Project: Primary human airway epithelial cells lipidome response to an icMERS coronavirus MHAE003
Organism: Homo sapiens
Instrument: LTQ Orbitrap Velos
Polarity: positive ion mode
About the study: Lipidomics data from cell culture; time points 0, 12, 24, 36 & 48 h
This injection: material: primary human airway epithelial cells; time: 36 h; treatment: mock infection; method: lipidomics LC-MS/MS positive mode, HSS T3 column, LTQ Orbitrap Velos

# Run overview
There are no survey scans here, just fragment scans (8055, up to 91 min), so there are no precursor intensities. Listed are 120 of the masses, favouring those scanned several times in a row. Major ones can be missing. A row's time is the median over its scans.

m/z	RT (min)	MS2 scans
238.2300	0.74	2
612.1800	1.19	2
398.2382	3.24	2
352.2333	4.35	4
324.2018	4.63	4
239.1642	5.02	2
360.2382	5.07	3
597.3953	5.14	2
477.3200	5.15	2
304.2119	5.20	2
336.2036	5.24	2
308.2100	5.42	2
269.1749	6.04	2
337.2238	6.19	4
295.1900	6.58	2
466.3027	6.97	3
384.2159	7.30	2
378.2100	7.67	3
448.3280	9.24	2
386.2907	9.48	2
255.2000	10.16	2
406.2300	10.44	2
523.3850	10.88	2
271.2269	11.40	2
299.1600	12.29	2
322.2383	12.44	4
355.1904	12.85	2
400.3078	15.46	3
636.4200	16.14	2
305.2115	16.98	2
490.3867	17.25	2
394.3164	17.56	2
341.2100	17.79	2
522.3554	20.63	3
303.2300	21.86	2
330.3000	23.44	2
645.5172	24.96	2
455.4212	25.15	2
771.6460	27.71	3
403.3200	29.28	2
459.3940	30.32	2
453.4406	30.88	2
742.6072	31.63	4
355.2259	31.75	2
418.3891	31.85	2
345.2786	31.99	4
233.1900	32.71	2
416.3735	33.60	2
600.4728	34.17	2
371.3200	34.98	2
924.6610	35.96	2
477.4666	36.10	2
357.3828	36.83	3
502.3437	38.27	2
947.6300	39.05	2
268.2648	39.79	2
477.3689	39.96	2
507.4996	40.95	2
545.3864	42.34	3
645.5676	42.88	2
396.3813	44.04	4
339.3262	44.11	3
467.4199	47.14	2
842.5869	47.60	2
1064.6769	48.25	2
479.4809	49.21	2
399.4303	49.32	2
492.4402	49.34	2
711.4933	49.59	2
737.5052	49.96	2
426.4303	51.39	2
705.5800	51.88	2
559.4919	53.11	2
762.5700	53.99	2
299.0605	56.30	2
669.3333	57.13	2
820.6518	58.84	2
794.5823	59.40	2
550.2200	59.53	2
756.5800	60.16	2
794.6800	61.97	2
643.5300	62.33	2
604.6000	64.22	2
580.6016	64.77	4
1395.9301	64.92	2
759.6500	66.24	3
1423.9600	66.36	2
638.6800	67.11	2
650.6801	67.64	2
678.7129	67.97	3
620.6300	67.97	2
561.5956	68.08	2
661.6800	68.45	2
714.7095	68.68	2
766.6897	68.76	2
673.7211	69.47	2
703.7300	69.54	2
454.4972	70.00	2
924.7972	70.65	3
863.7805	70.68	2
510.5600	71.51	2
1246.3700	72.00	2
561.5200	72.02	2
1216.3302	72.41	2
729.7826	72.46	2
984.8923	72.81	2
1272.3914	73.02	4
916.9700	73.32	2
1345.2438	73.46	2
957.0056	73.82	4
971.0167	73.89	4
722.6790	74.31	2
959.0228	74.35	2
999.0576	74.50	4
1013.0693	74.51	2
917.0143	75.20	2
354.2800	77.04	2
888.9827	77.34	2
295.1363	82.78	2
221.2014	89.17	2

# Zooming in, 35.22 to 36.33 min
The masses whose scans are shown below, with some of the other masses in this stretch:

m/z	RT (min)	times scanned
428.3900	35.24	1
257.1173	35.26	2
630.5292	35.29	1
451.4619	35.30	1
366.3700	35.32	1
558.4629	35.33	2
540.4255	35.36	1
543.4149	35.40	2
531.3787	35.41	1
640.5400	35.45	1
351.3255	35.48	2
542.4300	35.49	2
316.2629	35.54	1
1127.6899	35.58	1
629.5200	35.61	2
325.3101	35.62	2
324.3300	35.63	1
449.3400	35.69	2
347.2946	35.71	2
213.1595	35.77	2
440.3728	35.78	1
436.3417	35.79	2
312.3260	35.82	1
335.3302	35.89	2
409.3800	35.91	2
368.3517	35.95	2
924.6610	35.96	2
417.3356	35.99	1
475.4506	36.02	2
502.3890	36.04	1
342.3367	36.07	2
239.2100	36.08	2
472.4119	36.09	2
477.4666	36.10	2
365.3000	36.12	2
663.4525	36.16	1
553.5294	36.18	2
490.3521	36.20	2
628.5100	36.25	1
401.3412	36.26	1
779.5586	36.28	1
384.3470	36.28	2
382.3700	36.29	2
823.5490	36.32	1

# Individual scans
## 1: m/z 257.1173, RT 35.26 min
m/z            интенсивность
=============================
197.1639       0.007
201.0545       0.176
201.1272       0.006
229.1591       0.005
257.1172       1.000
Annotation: Ion C16H17O3+, likely [M+H]+ of C16H16O3; structure open.
Assigned peaks: m/z 257.1172 precursor | m/z 201.0545 C12H9O3+ (C4H8 lost)

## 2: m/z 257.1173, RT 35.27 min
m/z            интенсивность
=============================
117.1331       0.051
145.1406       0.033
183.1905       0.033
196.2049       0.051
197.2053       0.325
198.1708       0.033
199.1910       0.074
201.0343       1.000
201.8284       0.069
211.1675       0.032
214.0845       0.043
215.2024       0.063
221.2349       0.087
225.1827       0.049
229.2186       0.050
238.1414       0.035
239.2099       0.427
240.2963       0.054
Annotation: Tentative composition C16H17O3+. This scan alone may not settle the call. Some main peaks are unassigned, so the spectrum may be mixed.

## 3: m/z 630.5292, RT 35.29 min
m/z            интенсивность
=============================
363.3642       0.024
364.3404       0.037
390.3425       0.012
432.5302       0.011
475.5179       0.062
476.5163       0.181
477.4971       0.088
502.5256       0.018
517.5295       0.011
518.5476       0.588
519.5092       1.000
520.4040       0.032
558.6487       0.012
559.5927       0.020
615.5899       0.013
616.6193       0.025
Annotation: Likely inorganic or metal-containing ion. This scan alone may not settle the call.

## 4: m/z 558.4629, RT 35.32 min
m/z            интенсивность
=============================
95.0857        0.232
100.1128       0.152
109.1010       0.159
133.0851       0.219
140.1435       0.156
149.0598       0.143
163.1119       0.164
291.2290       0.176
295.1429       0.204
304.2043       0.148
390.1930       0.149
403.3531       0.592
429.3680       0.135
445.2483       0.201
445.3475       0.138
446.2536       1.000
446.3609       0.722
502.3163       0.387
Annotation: By mass alone: 140.1435 C9H18N+, 109.1010 C8H13+, 100.1128 C6H14N+, 95.0857 C7H11+.

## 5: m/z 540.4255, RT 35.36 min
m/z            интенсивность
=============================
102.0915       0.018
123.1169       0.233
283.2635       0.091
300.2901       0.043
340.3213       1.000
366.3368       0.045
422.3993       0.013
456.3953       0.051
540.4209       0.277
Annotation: Ion C31H58NO6+, likely [M+H]+ of C31H57NO6; structure open. Likely class: Fatty Acyls.
Assigned peaks: m/z 540.4209 precursor | m/z 366.3368 C23H44NO2+ (C8H14O4 lost) | m/z 340.3213 C21H42NO2+ | m/z 300.2901 C18H38NO2+ | m/z 283.2635 C18H35O2+ | m/z 123.1169 C9H15+
Candidates for C31H57NO6 [M+H]+, with the chance of each: CCCCCCCCCCCCCCCC(=O)OCCN1C(C)(C)CC(OC(=O)CCC(=O)O)CC1(C)C (in silico), p=22% | not listed, p=78%

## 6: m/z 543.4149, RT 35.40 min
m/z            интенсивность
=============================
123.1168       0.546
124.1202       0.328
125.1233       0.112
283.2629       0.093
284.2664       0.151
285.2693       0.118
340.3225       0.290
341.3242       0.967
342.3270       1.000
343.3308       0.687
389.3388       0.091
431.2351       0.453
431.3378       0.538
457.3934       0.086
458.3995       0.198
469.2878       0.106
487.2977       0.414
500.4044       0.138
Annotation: By mass alone: 123.1168 C9H15+.

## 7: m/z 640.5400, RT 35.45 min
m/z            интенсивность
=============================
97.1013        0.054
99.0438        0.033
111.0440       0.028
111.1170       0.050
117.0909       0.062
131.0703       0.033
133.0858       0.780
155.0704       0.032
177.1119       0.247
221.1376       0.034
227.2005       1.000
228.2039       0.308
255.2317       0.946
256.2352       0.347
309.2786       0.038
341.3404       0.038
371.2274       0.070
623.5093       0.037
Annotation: Tentatively CCCCCCCCCCCCCCCCCCOCCOCCOCCOCCOCCOCCOCCOCCO or a related isomer (C34H70O9, [M+NH4]+). Likely class: Organooxygen compounds.
Assigned peaks: m/z 371.2274 C16H35O9+ | m/z 255.2317 C16H31O2+ | m/z 227.2005 C14H27O2+ | m/z 117.0909 C6H13O2+ | m/z 111.1170 C8H15+ | m/z 97.1013 C7H13+

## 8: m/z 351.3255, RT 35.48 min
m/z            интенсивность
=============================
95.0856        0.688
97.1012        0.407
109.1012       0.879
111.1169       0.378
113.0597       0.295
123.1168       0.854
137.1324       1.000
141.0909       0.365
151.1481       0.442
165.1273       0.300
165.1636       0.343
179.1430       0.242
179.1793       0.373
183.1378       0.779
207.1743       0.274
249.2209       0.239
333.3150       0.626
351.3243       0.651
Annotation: Composition C23H43O2+; not identified further.
Assigned peaks: m/z 351.3243 precursor | m/z 333.3150 C23H41O+ (H2O lost) | m/z 249.2209 C17H29O+ (C6H14O lost) | m/z 207.1743 C14H23O+ (C9H20O lost) | m/z 183.1378 C11H19O2+ (C12H24 lost) | m/z 179.1793 C13H23+ (C10H20O2 lost) | m/z 179.1430 C12H19O+ (C11H24O lost) | m/z 165.1636 C12H21+ (C11H22O2 lost) | m/z 165.1273 C11H17O+ (C12H26O lost) | m/z 151.1481 C11H19+ | m/z 141.0909 C8H13O2+ | m/z 137.1324 C10H17+ | m/z 123.1168 C9H15+ | m/z 113.0597 C6H9O2+ | m/z 111.1169 C8H15+ | m/z 109.1012 C8H13+ | m/z 97.1012 C7H13+ | m/z 95.0856 C7H11+

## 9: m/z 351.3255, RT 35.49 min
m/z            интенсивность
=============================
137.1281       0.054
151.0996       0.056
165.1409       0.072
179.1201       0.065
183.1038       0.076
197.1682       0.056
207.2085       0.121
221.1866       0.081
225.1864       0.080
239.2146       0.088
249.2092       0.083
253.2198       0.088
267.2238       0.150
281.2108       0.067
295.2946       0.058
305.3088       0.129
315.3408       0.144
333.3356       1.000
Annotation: Composition C23H43O2+; not identified further. This scan alone may not settle the call. Some main peaks are unassigned, so the spectrum may be mixed.

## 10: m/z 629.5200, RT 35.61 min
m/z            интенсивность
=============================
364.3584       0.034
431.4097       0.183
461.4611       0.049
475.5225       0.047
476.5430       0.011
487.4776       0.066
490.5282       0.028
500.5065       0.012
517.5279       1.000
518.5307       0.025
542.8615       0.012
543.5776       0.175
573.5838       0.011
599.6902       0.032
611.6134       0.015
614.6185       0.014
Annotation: Likely inorganic or metal-containing ion. This scan alone may not settle the call.

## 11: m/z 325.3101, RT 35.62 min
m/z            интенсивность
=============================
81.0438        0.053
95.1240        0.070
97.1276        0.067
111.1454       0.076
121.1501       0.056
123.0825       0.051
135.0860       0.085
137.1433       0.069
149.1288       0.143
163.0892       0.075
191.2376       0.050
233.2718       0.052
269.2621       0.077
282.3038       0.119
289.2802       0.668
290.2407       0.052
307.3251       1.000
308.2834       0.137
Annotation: Composition C21H41O2+; not identified further. This scan alone may not settle the call. Some main peaks are unassigned, so the spectrum may be mixed.

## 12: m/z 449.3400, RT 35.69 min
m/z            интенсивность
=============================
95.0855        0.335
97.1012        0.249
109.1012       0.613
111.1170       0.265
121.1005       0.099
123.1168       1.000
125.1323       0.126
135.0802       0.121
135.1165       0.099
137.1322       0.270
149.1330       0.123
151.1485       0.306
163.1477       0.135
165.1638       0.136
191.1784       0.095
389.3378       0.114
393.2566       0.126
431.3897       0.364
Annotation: By mass alone: 165.1638 C12H21+, 163.1477 C12H19+, 151.1485 C11H19+, 149.1330 C11H17+, 137.1322 C10H17+, 135.1165 C10H15+, 125.1323 C9H17+, 123.1168 C9H15+, 121.1005 C9H13+, 111.1170 C8H15+, 109.1012 C8H13+, 97.1012 C7H13+, 95.0855 C7H11+.

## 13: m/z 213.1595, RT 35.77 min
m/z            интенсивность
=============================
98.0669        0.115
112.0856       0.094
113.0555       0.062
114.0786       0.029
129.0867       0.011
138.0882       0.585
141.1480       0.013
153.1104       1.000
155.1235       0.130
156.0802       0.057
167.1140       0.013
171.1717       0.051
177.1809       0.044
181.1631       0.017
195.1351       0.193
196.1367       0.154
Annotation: Tentative composition C11H21N2O2+. Some main peaks are unassigned, so the spectrum may be mixed.

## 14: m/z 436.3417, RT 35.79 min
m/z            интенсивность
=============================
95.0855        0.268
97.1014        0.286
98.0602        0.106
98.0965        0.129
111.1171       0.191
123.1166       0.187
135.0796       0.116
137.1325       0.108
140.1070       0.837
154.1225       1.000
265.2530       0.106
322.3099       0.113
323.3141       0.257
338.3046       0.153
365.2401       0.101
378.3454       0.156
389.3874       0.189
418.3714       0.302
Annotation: Tentative composition C26H46NO4+. This scan alone may not settle the call.
Assigned peaks: m/z 338.3046 C21H40NO2+ (C5H6O2 lost) | m/z 322.3099 C21H40NO+ (C5H6O3 lost) | m/z 265.2530 C18H33O+ (C8H13NO3 lost) | m/z 154.1225 C9H16NO+ | m/z 140.1070 C8H14NO+ | m/z 137.1325 C10H17+ | m/z 135.0796 C9H11O+ | m/z 123.1166 C9H15+ | m/z 111.1171 C8H15+ | m/z 98.0965 C6H12N+ | m/z 98.0602 C5H8NO+ | m/z 97.1014 C7H13+ | m/z 95.0855 C7H11+

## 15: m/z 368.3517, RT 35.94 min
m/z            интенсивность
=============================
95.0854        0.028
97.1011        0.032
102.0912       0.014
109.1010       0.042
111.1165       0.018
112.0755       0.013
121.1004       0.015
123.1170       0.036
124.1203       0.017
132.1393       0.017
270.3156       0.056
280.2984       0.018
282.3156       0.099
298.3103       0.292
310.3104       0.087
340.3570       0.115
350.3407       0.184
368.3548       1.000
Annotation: Tentative composition C23H46NO2+. This scan alone may not settle the call.
Assigned peaks: m/z 368.3548 precursor | m/z 350.3407 C23H44NO+ (H2O lost) | m/z 340.3570 C22H46NO+ (CO lost) | m/z 310.3104 C20H40NO+ (C3H6O lost) | m/z 298.3103 C19H40NO+ (C4H6O lost) | m/z 282.3156 C19H40N+ (C4H6O2 lost) | m/z 280.2984 C19H38N+ (C4H8O2 lost) | m/z 270.3156 C18H40N+ (C5H6O2 lost) | m/z 132.1393 C7H18NO+ | m/z 123.1170 C9H15+ | m/z 121.1004 C9H13+ | m/z 112.0755 C6H10NO+ | m/z 111.1165 C8H15+ | m/z 109.1010 C8H13+ | m/z 102.0912 C5H12NO+ | m/z 97.1011 C7H13+ | m/z 95.0854 C7H11+

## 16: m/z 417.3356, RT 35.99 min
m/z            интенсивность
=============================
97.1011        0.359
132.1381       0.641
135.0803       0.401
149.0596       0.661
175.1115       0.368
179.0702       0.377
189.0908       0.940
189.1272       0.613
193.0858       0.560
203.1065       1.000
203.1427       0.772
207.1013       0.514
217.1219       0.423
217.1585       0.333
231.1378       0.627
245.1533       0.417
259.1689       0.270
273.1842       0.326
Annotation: Composition C27H45O3+; not identified further.
Assigned peaks: m/z 273.1842 C18H25O2+ (C9H20O lost) | m/z 259.1689 C17H23O2+ (C10H22O lost) | m/z 245.1533 C16H21O2+ (C11H24O lost) | m/z 231.1378 C15H19O2+ (C12H26O lost) | m/z 217.1585 C15H21O+ | m/z 217.1219 C14H17O2+ | m/z 207.1013 C12H15O3+ | m/z 203.1427 C14H19O+ | m/z 203.1065 C13H15O2+ | m/z 193.0858 C11H13O3+ | m/z 189.1272 C13H17O+ | m/z 189.0908 C12H13O2+ | m/z 179.0702 C10H11O3+ | m/z 175.1115 C12H15O+ | m/z 149.0596 C9H9O2+ | m/z 135.0803 C9H11O+ | m/z 97.1011 C7H13+

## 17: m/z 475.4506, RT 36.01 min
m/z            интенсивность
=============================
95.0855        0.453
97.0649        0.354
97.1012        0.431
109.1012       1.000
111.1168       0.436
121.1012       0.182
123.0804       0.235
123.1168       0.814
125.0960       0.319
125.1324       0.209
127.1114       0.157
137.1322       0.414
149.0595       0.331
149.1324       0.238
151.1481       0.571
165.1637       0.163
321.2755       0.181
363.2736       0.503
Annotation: By mass alone: 165.1637 C12H21+, 151.1481 C11H19+, 149.1324 C11H17+, 137.1322 C10H17+, 125.1324 C9H17+, 123.1168 C9H15+, 121.1012 C9H13+, 111.1168 C8H15+, 109.1012 C8H13+, 97.1012 C7H13+, 95.0855 C7H11+. Candidate ion formulas, none certain: C32H59O2+, score 0.50.

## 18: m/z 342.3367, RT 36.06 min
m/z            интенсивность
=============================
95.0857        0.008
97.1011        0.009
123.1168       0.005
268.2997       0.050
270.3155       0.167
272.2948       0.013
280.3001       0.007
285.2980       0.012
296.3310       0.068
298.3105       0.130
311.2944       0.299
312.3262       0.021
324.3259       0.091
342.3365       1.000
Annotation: Composition C21H44NO2+; not identified further. Likely class: Fatty Acyls.
Assigned peaks: m/z 342.3365 precursor | m/z 324.3259 C21H42NO+ (H2O lost) | m/z 312.3262 C20H42NO+ (CH2O lost) | m/z 311.2944 C20H39O2+ (CH5N lost) | m/z 298.3105 C19H40NO+ (C2H4O lost) | m/z 296.3310 C20H42N+ (CH2O2 lost) | m/z 272.2948 C17H38NO+ (C4H6O lost) | m/z 270.3155 C18H40N+ (C3H4O2 lost) | m/z 268.2997 C18H38N+ (C3H6O2 lost)

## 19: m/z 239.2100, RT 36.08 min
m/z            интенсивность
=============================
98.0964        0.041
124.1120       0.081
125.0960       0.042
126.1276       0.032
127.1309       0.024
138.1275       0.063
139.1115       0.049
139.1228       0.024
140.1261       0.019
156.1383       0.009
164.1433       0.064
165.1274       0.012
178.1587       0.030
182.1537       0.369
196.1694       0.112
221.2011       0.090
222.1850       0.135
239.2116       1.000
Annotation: Composition C14H27N2O+; not identified further.
Assigned peaks: m/z 239.2116 precursor | m/z 222.1850 C14H24NO+ (NH3 lost) | m/z 221.2011 C14H25N2+ (H2O lost) | m/z 196.1694 C12H22NO+ (C2H5N lost) | m/z 182.1537 C11H20NO+ (C3H7N lost) | m/z 178.1587 C12H20N+ (C2H7NO lost) | m/z 164.1433 C11H18N+ (C3H9NO lost) | m/z 139.1228 C8H15N2+ (C6H12O lost) | m/z 139.1115 C9H15O+ (C5H12N2 lost) | m/z 138.1275 C9H16N+ (C5H11NO lost) | m/z 126.1276 C8H16N+ (C6H11NO lost) | m/z 125.0960 C8H13O+ (C6H14N2 lost) | m/z 124.1120 C8H14N+ (C6H13NO lost) | m/z 98.0964 C6H12N+ (C8H15NO lost)

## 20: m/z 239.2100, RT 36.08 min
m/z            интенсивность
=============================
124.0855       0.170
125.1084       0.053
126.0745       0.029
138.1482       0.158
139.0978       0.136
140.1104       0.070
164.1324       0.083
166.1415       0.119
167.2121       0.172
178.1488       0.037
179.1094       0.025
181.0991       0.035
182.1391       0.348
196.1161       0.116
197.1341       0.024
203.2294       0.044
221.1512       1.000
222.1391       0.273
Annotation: Composition C14H27N2O+; not identified further. This scan alone may not settle the call. Some main peaks are unassigned, so the spectrum may be mixed.

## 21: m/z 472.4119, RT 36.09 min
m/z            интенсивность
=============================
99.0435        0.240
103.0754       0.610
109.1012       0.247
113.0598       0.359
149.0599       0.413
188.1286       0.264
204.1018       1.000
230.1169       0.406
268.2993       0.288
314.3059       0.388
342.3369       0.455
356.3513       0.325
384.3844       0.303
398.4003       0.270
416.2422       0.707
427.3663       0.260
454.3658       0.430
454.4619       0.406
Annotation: By mass alone: 109.1012 C8H13+.

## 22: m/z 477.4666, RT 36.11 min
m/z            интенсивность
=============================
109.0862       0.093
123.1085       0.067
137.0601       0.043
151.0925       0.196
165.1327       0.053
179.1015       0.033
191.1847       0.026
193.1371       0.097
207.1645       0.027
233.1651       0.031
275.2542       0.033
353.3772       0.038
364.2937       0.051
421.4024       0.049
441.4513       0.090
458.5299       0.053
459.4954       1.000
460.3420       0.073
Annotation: Tentative composition C32H61O2+. This scan alone may not settle the call. Some main peaks are unassigned, so the spectrum may be mixed.

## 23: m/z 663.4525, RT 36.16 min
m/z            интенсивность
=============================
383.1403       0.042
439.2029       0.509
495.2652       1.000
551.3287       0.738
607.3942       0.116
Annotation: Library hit: Tris(2,4-di-tert-butylphenyl)phosphate; C42H63O4P; [M+H]+; CC(C)(C)c1cc(C(C)(C)C)ccc1OP(=O)(Oc1ccc(C(C)(C)C)cc1C(C)(C)C)Oc1ccc(C(C)(C)C)cc1C(C)(C)C. Compound class: Organic phosphoric acids and derivatives.
Assigned peaks: m/z 607.3942 C38H56O4P+ (C4H8 lost) | m/z 551.3287 C34H48O4P+ (C8H16 lost) | m/z 495.2652 C30H40O4P+ (C12H24 lost) | m/z 439.2029 C26H32O4P+ | m/z 383.1403 C22H24O4P+

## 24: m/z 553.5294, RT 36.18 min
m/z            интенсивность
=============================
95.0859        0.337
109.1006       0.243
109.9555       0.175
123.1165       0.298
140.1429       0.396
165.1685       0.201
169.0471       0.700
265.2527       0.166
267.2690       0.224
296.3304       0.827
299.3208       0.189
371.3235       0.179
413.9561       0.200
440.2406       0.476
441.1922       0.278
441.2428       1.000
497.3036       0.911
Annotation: By mass alone: 140.1429 C9H18N+, 123.1165 C9H15+, 109.1006 C8H13+, 95.0859 C7H11+.

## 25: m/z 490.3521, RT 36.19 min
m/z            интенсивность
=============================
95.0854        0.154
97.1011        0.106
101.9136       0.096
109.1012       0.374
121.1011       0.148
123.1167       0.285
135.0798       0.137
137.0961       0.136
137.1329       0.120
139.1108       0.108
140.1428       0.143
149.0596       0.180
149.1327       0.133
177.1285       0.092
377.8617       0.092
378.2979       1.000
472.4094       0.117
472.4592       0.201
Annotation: Tentative composition C29H48NO5+.
Assigned peaks: m/z 378.2979 C23H40NO3+ (C6H8O2 lost) | m/z 177.1285 C12H17O+ | m/z 149.1327 C11H17+ | m/z 149.0596 C9H9O2+ | m/z 140.1428 C9H18N+ | m/z 139.1108 C9H15O+ | m/z 137.1329 C10H17+ | m/z 137.0961 C9H13O+ | m/z 135.0798 C9H11O+ | m/z 123.1167 C9H15+ | m/z 121.1011 C9H13+ | m/z 109.1012 C8H13+ | m/z 97.1011 C7H13+ | m/z 95.0854 C7H11+

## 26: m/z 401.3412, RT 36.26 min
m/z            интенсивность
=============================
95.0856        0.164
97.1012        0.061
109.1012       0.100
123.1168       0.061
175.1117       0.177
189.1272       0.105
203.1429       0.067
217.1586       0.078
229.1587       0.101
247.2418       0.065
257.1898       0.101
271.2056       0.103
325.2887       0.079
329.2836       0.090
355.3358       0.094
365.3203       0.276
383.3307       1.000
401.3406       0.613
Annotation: Composition C27H45O2+; not identified further. Likely class: Steroids and steroid derivatives.
Assigned peaks: m/z 401.3406 precursor | m/z 383.3307 C27H43O+ (H2O lost) | m/z 365.3203 C27H41+ (2 H2O lost) | m/z 355.3358 C26H43+ (CH2O2 lost) | m/z 329.2836 C23H37O+ (C4H8O lost) | m/z 325.2887 C24H37+ (C3H8O2 lost) | m/z 271.2056 C19H27O+ (C8H18O lost) | m/z 257.1898 C18H25O+ (C9H20O lost) | m/z 247.2418 C18H31+ (C9H14O2 lost) | m/z 229.1587 C16H21O+ (C11H24O lost) | m/z 217.1586 C15H21O+ (C12H24O lost) | m/z 203.1429 C14H19O+ (C13H26O lost) | m/z 189.1272 C13H17O+ | m/z 175.1117 C12H15O+ | m/z 123.1168 C9H15+ | m/z 109.1012 C8H13+ | m/z 97.1012 C7H13+ | m/z 95.0856 C7H11+

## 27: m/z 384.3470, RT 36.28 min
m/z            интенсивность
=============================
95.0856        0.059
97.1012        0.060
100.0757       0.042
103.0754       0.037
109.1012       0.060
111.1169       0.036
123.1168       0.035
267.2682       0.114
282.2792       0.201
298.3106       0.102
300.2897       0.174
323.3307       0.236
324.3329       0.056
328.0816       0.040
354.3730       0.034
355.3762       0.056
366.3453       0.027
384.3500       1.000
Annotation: Ion C23H46NO3+, likely [M+H]+ of C23H45NO3; structure open.
Assigned peaks: m/z 384.3500 precursor | m/z 323.3307 C22H43O+ (CH3NO2 lost) | m/z 300.2897 C18H38NO2+ (C5H8O lost) | m/z 298.3106 C19H40NO+ (C4H6O2 lost) | m/z 282.2792 C18H36NO+ (C5H10O2 lost) | m/z 267.2682 C18H35O+ (C5H11NO2 lost) | m/z 123.1168 C9H15+ | m/z 111.1169 C8H15+ | m/z 109.1012 C8H13+ | m/z 103.0754 C5H11O2+ | m/z 100.0757 C5H10NO+ | m/z 97.1012 C7H13+ | m/z 95.0856 C7H11+

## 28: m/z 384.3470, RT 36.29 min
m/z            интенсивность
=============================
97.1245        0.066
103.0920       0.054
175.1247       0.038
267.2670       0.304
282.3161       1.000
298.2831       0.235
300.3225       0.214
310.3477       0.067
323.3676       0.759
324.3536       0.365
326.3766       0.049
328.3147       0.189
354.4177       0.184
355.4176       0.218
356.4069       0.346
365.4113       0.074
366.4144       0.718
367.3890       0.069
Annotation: Composition C23H46NO3+; not identified further. Some main peaks are unassigned, so the spectrum may be mixed.

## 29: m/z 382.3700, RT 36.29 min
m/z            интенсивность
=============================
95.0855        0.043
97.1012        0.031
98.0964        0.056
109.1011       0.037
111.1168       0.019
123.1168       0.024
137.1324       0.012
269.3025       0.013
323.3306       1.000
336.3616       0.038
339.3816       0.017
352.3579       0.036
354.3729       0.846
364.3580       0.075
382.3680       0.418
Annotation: Tentative composition C24H48NO2+. This scan alone may not settle the call.
Assigned peaks: m/z 382.3680 precursor | m/z 364.3580 C24H46NO+ (H2O lost) | m/z 354.3729 C23H48NO+ (CO lost) | m/z 323.3306 C22H43O+ (C2H5NO lost) | m/z 98.0964 C6H12N+ | m/z 95.0855 C7H11+

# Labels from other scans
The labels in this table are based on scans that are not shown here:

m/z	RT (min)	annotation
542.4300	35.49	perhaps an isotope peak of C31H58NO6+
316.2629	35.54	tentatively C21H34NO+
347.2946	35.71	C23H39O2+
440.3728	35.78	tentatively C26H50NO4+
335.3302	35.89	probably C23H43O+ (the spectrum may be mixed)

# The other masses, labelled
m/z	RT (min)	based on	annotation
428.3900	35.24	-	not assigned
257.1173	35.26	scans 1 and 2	probably C16H16O3 [M+H]+
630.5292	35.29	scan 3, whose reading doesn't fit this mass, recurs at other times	not assigned (perhaps background, or a peak's tail)
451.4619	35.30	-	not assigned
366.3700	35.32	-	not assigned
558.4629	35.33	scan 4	not assigned
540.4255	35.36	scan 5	probably C31H57NO6 [M+H]+
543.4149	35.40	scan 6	not assigned
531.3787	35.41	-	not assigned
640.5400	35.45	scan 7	tentatively CCCCCCCCCCCCCCCCCCOCCOCCOCCOCCOCCOCCOCCOCCO or an isomer, C34H70O9 [M+NH4]+, usually a lab contaminant
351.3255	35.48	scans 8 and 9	C23H43O2+
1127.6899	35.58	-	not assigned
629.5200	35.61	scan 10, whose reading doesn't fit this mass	not assigned
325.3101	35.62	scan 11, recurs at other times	probably C21H41O2+ (the spectrum may be mixed) (perhaps background, or a peak's tail)
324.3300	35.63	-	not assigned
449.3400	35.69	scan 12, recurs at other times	not assigned (perhaps background, or a peak's tail)
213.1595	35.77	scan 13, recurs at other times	tentatively C11H21N2O2+ (the spectrum may be mixed) (perhaps background, or a peak's tail)
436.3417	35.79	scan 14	tentatively C26H46NO4+
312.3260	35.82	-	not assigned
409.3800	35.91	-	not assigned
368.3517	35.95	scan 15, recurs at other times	tentatively C23H46NO2+ (perhaps background, or a peak's tail)
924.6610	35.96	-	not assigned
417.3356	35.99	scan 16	C27H45O3+
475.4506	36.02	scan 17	not assigned
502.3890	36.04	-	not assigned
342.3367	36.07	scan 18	C21H44NO2+
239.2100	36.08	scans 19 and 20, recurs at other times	C14H27N2O+ (perhaps background, or a peak's tail)
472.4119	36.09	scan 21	not assigned
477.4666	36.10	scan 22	tentatively C32H61O2+ (the spectrum may be mixed)
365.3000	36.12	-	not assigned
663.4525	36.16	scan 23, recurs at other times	putatively Tris(2,4-di-tert-butylphenyl)phosphate, C42H63O4P [M+H]+, usually a lab contaminant (perhaps background, or a peak's tail)
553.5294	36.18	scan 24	not assigned
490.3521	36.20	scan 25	tentatively C29H48NO5+
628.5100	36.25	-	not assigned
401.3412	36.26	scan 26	C27H45O2+
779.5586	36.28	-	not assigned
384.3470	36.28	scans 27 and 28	probably C23H45NO3 [M+H]+
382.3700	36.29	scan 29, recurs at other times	tentatively C24H48NO2+ (perhaps background, or a peak's tail)
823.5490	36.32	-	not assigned